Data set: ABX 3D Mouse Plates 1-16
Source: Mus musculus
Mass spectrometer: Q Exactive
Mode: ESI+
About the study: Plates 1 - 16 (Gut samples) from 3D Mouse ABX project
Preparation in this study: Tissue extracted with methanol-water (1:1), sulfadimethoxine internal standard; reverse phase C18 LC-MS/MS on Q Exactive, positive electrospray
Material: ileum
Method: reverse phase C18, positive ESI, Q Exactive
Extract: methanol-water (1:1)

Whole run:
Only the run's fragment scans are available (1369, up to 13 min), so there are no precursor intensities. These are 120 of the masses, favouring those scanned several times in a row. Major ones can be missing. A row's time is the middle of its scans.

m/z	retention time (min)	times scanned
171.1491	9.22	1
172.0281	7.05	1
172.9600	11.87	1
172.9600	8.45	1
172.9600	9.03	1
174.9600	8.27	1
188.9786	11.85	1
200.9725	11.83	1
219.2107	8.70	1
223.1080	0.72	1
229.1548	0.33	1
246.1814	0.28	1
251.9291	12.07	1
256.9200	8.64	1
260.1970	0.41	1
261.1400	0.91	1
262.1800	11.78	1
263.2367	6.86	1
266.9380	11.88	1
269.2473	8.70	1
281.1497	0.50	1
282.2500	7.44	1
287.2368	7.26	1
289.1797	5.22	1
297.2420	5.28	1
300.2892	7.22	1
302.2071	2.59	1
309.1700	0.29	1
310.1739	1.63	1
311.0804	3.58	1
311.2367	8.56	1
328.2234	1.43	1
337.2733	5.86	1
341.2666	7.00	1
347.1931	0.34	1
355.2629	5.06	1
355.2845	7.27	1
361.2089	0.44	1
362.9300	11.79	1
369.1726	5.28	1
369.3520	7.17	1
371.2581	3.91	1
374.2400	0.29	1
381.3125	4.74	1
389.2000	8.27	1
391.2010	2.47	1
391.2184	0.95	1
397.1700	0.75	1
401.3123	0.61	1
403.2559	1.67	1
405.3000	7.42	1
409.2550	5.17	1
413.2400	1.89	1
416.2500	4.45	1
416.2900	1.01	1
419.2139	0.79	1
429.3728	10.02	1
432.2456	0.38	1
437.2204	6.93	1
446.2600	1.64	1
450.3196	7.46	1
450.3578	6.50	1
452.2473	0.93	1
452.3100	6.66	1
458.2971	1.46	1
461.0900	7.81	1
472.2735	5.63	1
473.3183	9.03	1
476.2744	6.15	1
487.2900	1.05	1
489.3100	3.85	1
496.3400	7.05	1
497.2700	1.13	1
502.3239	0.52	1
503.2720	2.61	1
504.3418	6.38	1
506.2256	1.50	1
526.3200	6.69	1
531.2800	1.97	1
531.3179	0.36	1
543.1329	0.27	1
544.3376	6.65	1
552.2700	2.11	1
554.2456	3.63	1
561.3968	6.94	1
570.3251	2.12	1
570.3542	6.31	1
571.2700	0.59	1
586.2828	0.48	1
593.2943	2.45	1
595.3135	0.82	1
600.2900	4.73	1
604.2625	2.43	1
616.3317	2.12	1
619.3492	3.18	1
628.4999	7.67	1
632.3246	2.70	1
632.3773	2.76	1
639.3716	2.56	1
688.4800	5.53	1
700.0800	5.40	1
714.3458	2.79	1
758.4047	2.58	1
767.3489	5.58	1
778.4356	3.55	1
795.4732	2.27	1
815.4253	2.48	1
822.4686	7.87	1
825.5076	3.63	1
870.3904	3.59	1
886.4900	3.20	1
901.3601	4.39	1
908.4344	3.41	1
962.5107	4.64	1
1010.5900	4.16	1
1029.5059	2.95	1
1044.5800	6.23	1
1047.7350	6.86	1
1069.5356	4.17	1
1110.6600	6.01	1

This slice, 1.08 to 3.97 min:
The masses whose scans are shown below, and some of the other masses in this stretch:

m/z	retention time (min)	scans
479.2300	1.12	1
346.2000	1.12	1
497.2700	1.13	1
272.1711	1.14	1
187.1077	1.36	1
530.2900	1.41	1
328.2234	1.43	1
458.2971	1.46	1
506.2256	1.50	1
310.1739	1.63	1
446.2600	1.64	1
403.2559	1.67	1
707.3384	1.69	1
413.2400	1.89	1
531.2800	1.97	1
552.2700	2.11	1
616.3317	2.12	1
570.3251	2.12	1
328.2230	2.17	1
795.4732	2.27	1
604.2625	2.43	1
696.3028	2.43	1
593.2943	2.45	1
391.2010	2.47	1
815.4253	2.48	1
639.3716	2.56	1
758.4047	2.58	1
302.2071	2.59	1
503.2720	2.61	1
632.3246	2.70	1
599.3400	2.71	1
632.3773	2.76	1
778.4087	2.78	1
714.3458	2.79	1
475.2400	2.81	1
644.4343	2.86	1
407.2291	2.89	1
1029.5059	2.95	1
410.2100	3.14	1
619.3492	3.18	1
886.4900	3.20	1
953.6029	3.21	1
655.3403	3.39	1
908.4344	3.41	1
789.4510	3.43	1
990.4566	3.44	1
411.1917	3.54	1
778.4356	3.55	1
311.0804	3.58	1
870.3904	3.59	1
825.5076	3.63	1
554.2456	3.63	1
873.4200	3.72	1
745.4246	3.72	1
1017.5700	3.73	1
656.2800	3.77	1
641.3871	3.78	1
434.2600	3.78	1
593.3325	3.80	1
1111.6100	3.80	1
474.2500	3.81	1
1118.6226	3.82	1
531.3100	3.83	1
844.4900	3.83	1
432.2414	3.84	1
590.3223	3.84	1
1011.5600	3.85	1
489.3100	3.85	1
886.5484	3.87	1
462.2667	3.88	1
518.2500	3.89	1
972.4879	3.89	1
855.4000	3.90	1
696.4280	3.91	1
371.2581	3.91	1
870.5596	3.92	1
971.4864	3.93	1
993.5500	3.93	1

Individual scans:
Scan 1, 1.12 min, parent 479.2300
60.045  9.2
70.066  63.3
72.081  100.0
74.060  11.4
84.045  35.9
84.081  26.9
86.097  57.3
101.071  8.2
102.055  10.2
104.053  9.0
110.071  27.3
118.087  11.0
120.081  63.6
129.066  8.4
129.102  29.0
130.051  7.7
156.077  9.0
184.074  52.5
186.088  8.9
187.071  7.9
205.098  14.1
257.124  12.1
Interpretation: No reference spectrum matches. No formula scored well. Small ions: 120.081 C8H10N+, 86.097 C5H12N+, 84.045 C4H6NO+, 72.081 C4H10N+, 70.066 C4H8N+.

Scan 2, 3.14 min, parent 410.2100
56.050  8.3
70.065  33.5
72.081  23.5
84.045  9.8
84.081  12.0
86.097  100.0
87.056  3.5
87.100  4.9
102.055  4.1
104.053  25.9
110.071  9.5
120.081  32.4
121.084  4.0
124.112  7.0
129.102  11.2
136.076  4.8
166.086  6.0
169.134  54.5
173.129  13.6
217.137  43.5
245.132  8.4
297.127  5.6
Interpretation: [M+H]+ of C20H31N3O4S; a weak lead is Ile-Met-Phe, CCC(C)C(N)C(=O)NC(CCSC)C(=O)NC(Cc1ccccc1)C(=O)O or something close to it. Confidence 0.52. Class: Polypeptides.
Candidates for C20H31N3O4S [M+H]+, with the chance of each: Ile-Met-Phe, CCC(C)C(N)C(=O)NC(CCSC)C(=O)NC(Cc1ccccc1)C(=O)O, p=0.12 | Leu-Met-Phe, CSCCC(NC(=O)C(N)CC(C)C)C(=O)NC(Cc1ccccc1)C(=O)O, p=0.07 | something else, p=0.81

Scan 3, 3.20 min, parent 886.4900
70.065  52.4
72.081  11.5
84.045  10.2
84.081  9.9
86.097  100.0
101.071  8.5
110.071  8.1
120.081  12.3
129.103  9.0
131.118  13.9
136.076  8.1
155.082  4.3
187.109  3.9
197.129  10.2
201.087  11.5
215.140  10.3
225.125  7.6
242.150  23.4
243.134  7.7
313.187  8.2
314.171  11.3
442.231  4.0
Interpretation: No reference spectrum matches. No formula scored well. Small ions: 131.118 C6H15N2O+, 120.081 C8H10N+, 86.097 C5H12N+, 72.081 C4H10N+, 70.065 C4H8N+.

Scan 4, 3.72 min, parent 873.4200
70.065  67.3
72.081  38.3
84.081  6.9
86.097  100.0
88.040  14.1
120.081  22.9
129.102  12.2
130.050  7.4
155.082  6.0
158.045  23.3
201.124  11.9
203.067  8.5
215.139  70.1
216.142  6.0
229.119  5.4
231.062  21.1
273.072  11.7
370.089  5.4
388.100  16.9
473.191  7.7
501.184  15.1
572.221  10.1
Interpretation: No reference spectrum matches. No formula scored well. Small ions: 158.045 C6H8NO4+, 120.081 C8H10N+, 86.097 C5H12N+, 72.081 C4H10N+, 70.065 C4H8N+.

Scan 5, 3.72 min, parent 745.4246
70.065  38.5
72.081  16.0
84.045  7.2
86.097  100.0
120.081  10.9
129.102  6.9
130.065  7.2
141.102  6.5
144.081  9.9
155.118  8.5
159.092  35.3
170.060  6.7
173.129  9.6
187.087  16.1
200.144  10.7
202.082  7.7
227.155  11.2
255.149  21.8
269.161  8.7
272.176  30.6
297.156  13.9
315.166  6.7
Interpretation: Tentative composition C36H57N8O9+. Confidence 0.53.

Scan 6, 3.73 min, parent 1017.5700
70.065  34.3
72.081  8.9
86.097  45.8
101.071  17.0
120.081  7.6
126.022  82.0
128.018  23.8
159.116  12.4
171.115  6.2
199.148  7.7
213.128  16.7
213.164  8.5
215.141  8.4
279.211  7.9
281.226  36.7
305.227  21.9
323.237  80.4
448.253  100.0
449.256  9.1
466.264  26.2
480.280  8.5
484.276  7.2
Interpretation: Tentative composition C46H89N4O16S2+. Another ion of the same compound would help confirm this. Confidence 0.73.

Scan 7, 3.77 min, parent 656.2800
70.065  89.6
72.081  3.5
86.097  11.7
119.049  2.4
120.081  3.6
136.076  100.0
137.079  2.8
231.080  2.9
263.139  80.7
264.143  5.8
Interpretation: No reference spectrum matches. No formula scored well. Small ions: 136.076 C8H10NO+, 86.097 C5H12N+, 70.065 C4H8N+.

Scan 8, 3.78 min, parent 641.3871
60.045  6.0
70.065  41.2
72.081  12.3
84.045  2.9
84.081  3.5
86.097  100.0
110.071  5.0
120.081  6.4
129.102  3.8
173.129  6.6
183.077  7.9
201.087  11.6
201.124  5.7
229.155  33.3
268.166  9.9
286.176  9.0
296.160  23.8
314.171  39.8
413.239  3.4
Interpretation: C30H53N6O9+; most likely C30H52N6O9 as [M+H]+. No structure assigned. Confidence 0.81.

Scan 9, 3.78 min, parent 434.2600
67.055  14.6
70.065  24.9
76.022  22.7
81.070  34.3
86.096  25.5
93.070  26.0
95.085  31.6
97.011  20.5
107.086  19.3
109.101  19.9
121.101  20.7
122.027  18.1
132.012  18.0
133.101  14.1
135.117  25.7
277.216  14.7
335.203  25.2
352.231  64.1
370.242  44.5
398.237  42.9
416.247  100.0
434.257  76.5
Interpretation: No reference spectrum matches. No formula scored well. Small ions: 135.117 C10H15+, 95.085 C7H11+, 93.070 C7H9+, 86.096 C5H12N+, 81.070 C6H9+.

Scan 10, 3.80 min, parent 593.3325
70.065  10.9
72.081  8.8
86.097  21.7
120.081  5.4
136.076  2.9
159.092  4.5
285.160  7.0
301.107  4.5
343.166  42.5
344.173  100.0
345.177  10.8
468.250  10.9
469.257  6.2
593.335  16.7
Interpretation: C33H45N4O6+; most likely C33H44N4O6 as [M+H]+. No structure assigned. Confidence 0.74. Class: Tetrapyrroles and derivatives.
Candidates for C33H44N4O6 [M+H]+, with the chance of each: CCC1=C(C)C(Cc2[nH]c(C=C3N=C(CC4NC(=O)C(C)C4CC)C(C)=C3CCC(=O)O)c(CCC(=O)O)c2C)NC1=O (in silico), p=0.16 | something else, p=0.84

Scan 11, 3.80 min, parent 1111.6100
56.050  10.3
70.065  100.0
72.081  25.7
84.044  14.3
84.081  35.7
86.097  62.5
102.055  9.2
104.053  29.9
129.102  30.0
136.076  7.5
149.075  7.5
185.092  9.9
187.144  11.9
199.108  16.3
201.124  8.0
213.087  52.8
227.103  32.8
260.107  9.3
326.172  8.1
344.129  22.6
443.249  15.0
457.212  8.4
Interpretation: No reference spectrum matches. No formula scored well. Small ions: 86.097 C5H12N+, 84.081 C5H10N+, 84.044 C4H6NO+, 72.081 C4H10N+, 70.065 C4H8N+.

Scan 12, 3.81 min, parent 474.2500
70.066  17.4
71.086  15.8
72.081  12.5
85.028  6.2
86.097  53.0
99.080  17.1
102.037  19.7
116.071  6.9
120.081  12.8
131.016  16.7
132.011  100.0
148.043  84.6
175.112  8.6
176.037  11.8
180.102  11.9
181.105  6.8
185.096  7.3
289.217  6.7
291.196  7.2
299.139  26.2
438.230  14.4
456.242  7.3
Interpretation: C23H40NO7S+; most likely C23H39NO7S as [M+H]+. No structure assigned. Confidence 0.81.

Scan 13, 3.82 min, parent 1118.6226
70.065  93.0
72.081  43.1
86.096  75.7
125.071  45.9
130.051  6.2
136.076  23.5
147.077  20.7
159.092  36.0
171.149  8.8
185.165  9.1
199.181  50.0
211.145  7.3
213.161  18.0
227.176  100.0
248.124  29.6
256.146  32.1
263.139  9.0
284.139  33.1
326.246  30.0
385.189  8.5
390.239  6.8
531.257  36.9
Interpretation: C56H84N11O13+; most likely C56H83N11O13 as [M+H]+. No structure assigned. Confidence 0.74. Class: Polypeptides.
Candidates for C56H83N11O13 [M+H]+, with the chance of each: CC(C)CC(N)C(=O)NC(CC(C)C)C(=O)NC(C(=O)NC(C(=O)NC(Cc1ccc(O)cc1)C(=O)N1CCCC1C(=O)NC(Cc1c[nH]c2ccccc12)C(=O)NC(C(=O)NC(CCC(N)=O)C(=O)O)C(C)O)C(C)C)C(C)C (in silico), p=0.16 | something else, p=0.84

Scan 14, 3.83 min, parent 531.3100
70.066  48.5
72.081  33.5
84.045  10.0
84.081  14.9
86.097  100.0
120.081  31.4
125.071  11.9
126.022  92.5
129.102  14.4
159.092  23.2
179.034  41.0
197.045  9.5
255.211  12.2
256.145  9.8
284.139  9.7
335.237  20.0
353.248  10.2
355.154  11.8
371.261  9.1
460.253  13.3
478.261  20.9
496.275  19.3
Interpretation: C26H47N2O7S+; most likely C26H43NO7S as [M+NH4]+. No structure assigned. This scan alone may not settle the call. Confidence 0.88.
Candidates for C26H43NO7S [M+NH4]+, with the chance of each: CC(CCC(=O)NCCS(=O)(=O)O)C1CCC2C3C(=O)C(O)C4CC(O)CCC4(C)C3CCC12C (in silico), p=0.10 | 7-oxo-taurodeoxycholate, CC(CCC(=O)NCCS(=O)(=O)O)C1CCC2C3C(=O)CC4CC(O)CCC4(C)C3CC(O)C12C, p=0.07 | something else, p=0.83

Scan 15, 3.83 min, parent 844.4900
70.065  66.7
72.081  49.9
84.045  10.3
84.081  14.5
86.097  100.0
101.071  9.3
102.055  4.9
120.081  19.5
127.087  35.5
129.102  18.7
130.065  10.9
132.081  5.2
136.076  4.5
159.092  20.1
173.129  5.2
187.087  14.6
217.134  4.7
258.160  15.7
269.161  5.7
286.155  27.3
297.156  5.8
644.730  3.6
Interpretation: C41H66N9O10+; most likely C41H65N9O10 as [M+H]+. No structure assigned. Confidence 0.82. Class: Polypeptides. This scan alone may not settle the call.

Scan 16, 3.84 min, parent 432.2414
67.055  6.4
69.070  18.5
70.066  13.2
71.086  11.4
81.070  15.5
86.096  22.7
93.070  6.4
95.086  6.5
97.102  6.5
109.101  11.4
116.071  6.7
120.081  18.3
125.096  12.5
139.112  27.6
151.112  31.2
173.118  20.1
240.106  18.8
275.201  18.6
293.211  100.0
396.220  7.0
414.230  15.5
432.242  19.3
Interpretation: Tentative composition C21H38NO6S+. Another ion of the same compound would help confirm this. Confidence 0.79.

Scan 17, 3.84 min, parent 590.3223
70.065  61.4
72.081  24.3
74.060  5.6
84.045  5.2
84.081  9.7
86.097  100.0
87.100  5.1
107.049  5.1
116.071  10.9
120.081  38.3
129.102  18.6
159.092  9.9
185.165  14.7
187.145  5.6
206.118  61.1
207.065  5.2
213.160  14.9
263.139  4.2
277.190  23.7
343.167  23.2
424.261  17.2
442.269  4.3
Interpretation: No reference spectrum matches. Candidate ion formulas, none certain: C34H44N3O6+, score 0.15. Small ions: 120.081 C8H10N+, 116.071 C5H10NO2+, 86.097 C5H12N+, 72.081 C4H10N+, 70.065 C4H8N+.

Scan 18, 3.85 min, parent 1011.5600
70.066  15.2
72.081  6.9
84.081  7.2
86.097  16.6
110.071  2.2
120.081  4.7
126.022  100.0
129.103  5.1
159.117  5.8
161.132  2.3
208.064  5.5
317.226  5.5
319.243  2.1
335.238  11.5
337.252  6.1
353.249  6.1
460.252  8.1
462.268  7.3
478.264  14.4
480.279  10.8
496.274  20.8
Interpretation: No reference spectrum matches. No formula scored well. Small ions: 159.117 C12H15+, 86.097 C5H12N+, 84.081 C5H10N+, 72.081 C4H10N+, 70.066 C4H8N+.

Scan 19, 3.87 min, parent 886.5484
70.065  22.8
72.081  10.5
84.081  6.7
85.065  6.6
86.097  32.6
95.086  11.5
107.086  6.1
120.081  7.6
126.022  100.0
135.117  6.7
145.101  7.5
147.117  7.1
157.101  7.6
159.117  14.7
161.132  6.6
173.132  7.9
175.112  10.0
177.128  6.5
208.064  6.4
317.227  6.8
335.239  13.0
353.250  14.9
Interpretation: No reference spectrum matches. No formula scored well. Small ions: 159.117 C12H15+, 95.086 C7H11+, 86.097 C5H12N+, 72.081 C4H10N+, 70.065 C4H8N+.

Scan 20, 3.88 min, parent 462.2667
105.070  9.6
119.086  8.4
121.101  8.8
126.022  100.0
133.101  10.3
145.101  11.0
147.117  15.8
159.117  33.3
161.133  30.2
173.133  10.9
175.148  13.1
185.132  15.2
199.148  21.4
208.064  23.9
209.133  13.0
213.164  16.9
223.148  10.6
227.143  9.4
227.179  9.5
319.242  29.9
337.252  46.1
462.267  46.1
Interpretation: Tentative composition C26H40NO4S+. Confidence 0.64.

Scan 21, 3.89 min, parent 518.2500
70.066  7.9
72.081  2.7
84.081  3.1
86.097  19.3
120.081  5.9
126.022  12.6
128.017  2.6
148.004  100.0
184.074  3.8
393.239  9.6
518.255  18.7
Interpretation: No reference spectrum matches. No formula scored well. Small ions: 120.081 C8H10N+, 86.097 C5H12N+, 70.066 C4H8N+.

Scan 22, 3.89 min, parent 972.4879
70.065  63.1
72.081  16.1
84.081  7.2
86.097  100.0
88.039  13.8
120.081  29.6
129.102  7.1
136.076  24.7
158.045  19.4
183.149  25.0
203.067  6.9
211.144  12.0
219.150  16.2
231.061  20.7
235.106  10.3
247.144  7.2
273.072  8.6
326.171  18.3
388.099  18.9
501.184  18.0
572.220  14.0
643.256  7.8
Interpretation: Tentative composition C50H67N8O12+. The selected precursor is its M+1 isotope peak. Confidence 0.72.

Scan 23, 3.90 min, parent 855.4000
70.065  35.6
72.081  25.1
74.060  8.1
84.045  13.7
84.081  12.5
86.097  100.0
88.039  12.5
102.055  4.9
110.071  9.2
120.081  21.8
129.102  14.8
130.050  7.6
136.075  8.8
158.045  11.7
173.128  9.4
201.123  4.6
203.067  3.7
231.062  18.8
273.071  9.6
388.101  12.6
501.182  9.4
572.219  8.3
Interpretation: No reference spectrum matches. No formula scored well. Small ions: 120.081 C8H10N+, 86.097 C5H12N+, 84.045 C4H6NO+, 72.081 C4H10N+, 70.065 C4H8N+.

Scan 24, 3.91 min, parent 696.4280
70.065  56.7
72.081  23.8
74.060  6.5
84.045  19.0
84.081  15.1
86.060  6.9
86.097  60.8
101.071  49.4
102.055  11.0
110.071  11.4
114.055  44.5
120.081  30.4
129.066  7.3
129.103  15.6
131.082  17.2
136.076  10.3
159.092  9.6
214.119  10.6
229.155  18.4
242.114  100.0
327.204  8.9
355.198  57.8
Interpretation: Tentative composition C33H58N7O9+. Confidence 0.69.

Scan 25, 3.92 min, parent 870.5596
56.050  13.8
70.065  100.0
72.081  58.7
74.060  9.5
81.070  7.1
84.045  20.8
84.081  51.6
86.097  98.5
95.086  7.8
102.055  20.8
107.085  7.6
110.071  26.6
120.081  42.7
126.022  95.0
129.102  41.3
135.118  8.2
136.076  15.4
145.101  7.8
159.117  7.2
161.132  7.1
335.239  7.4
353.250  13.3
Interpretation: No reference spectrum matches. No formula scored well. Small ions: 120.081 C8H10N+, 86.097 C5H12N+, 84.081 C5H10N+, 72.081 C4H10N+, 70.065 C4H8N+.

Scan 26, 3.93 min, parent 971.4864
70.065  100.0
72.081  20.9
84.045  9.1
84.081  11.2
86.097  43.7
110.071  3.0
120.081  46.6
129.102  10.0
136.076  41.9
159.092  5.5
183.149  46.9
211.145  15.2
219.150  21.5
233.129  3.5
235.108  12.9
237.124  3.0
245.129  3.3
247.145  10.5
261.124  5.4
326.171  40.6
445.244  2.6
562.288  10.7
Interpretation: C50H67N8O12+; most likely C50H66N8O12 as [M+H]+. No structure assigned. Confidence 0.83.

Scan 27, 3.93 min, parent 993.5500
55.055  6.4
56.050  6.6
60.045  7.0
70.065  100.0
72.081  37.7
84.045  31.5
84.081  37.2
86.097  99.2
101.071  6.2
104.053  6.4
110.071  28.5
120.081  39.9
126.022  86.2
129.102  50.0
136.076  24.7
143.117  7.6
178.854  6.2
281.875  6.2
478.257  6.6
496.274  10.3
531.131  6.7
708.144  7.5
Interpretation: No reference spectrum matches. No formula scored well. Small ions: 120.081 C8H10N+, 86.097 C5H12N+, 84.081 C5H10N+, 72.081 C4H10N+, 70.065 C4H8N+.

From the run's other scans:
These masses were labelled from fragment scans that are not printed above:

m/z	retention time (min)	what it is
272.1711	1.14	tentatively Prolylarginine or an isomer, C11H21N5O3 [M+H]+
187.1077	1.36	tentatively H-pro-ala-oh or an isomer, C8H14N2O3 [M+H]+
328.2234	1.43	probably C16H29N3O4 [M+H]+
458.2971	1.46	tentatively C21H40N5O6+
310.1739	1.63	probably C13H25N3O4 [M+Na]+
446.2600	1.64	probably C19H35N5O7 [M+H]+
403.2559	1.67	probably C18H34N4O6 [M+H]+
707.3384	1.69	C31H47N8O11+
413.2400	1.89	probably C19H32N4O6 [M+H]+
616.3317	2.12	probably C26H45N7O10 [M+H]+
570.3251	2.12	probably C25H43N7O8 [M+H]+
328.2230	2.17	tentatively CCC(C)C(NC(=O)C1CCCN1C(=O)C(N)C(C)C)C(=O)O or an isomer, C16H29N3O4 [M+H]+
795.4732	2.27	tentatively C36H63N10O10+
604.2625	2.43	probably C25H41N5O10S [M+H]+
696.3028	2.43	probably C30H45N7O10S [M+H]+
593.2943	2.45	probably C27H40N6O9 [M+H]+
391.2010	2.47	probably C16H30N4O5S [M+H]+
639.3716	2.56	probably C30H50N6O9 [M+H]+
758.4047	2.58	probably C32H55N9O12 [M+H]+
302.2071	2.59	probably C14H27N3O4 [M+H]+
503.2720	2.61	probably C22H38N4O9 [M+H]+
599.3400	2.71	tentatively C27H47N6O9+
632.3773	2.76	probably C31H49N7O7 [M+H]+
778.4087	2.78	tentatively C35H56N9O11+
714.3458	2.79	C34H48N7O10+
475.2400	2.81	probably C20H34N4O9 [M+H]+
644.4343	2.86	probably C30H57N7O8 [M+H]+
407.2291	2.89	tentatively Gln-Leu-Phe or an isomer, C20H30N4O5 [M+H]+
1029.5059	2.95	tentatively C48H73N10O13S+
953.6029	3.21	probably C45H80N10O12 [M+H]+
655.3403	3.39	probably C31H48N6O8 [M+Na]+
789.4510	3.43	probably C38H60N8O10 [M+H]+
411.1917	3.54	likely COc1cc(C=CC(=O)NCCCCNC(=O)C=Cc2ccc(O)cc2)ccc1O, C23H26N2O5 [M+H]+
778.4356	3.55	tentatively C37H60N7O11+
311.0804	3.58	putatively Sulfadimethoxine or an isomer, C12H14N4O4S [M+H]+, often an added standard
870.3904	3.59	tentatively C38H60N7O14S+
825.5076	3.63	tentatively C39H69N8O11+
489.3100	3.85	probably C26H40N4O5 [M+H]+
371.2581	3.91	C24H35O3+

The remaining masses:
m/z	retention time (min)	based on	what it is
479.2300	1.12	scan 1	not assigned
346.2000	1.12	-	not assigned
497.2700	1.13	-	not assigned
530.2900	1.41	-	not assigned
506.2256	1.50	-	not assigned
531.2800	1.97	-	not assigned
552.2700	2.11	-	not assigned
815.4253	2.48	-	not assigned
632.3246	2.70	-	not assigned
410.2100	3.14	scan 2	tentatively Ile-Met-Phe or an isomer, C20H31N3O4S [M+H]+
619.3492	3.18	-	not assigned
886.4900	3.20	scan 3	not assigned
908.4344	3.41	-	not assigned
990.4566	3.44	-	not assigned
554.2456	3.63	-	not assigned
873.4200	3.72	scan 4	not assigned
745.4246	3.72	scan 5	tentatively C36H57N8O9+
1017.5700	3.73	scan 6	tentatively C46H89N4O16S2+
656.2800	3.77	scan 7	not assigned
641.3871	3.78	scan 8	probably C30H52N6O9 [M+H]+
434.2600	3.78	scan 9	not assigned
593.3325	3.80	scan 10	probably C33H44N4O6 [M+H]+
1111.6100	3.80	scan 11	not assigned
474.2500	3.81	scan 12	probably C23H39NO7S [M+H]+
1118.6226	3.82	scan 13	probably C56H83N11O13 [M+H]+
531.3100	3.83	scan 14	probably C26H43NO7S [M+NH4]+
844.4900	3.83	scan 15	probably C41H65N9O10 [M+H]+
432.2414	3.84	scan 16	tentatively C21H38NO6S+
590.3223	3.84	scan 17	not assigned
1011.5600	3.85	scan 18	not assigned
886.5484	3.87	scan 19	not assigned
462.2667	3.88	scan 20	tentatively C26H40NO4S+
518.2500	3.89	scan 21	not assigned
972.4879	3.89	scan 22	perhaps an isotope peak of C50H67N8O12+
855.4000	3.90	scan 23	not assigned
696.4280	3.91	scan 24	tentatively C33H58N7O9+
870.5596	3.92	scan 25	not assigned
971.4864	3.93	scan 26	probably C50H66N8O12 [M+H]+
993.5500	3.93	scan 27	not assigned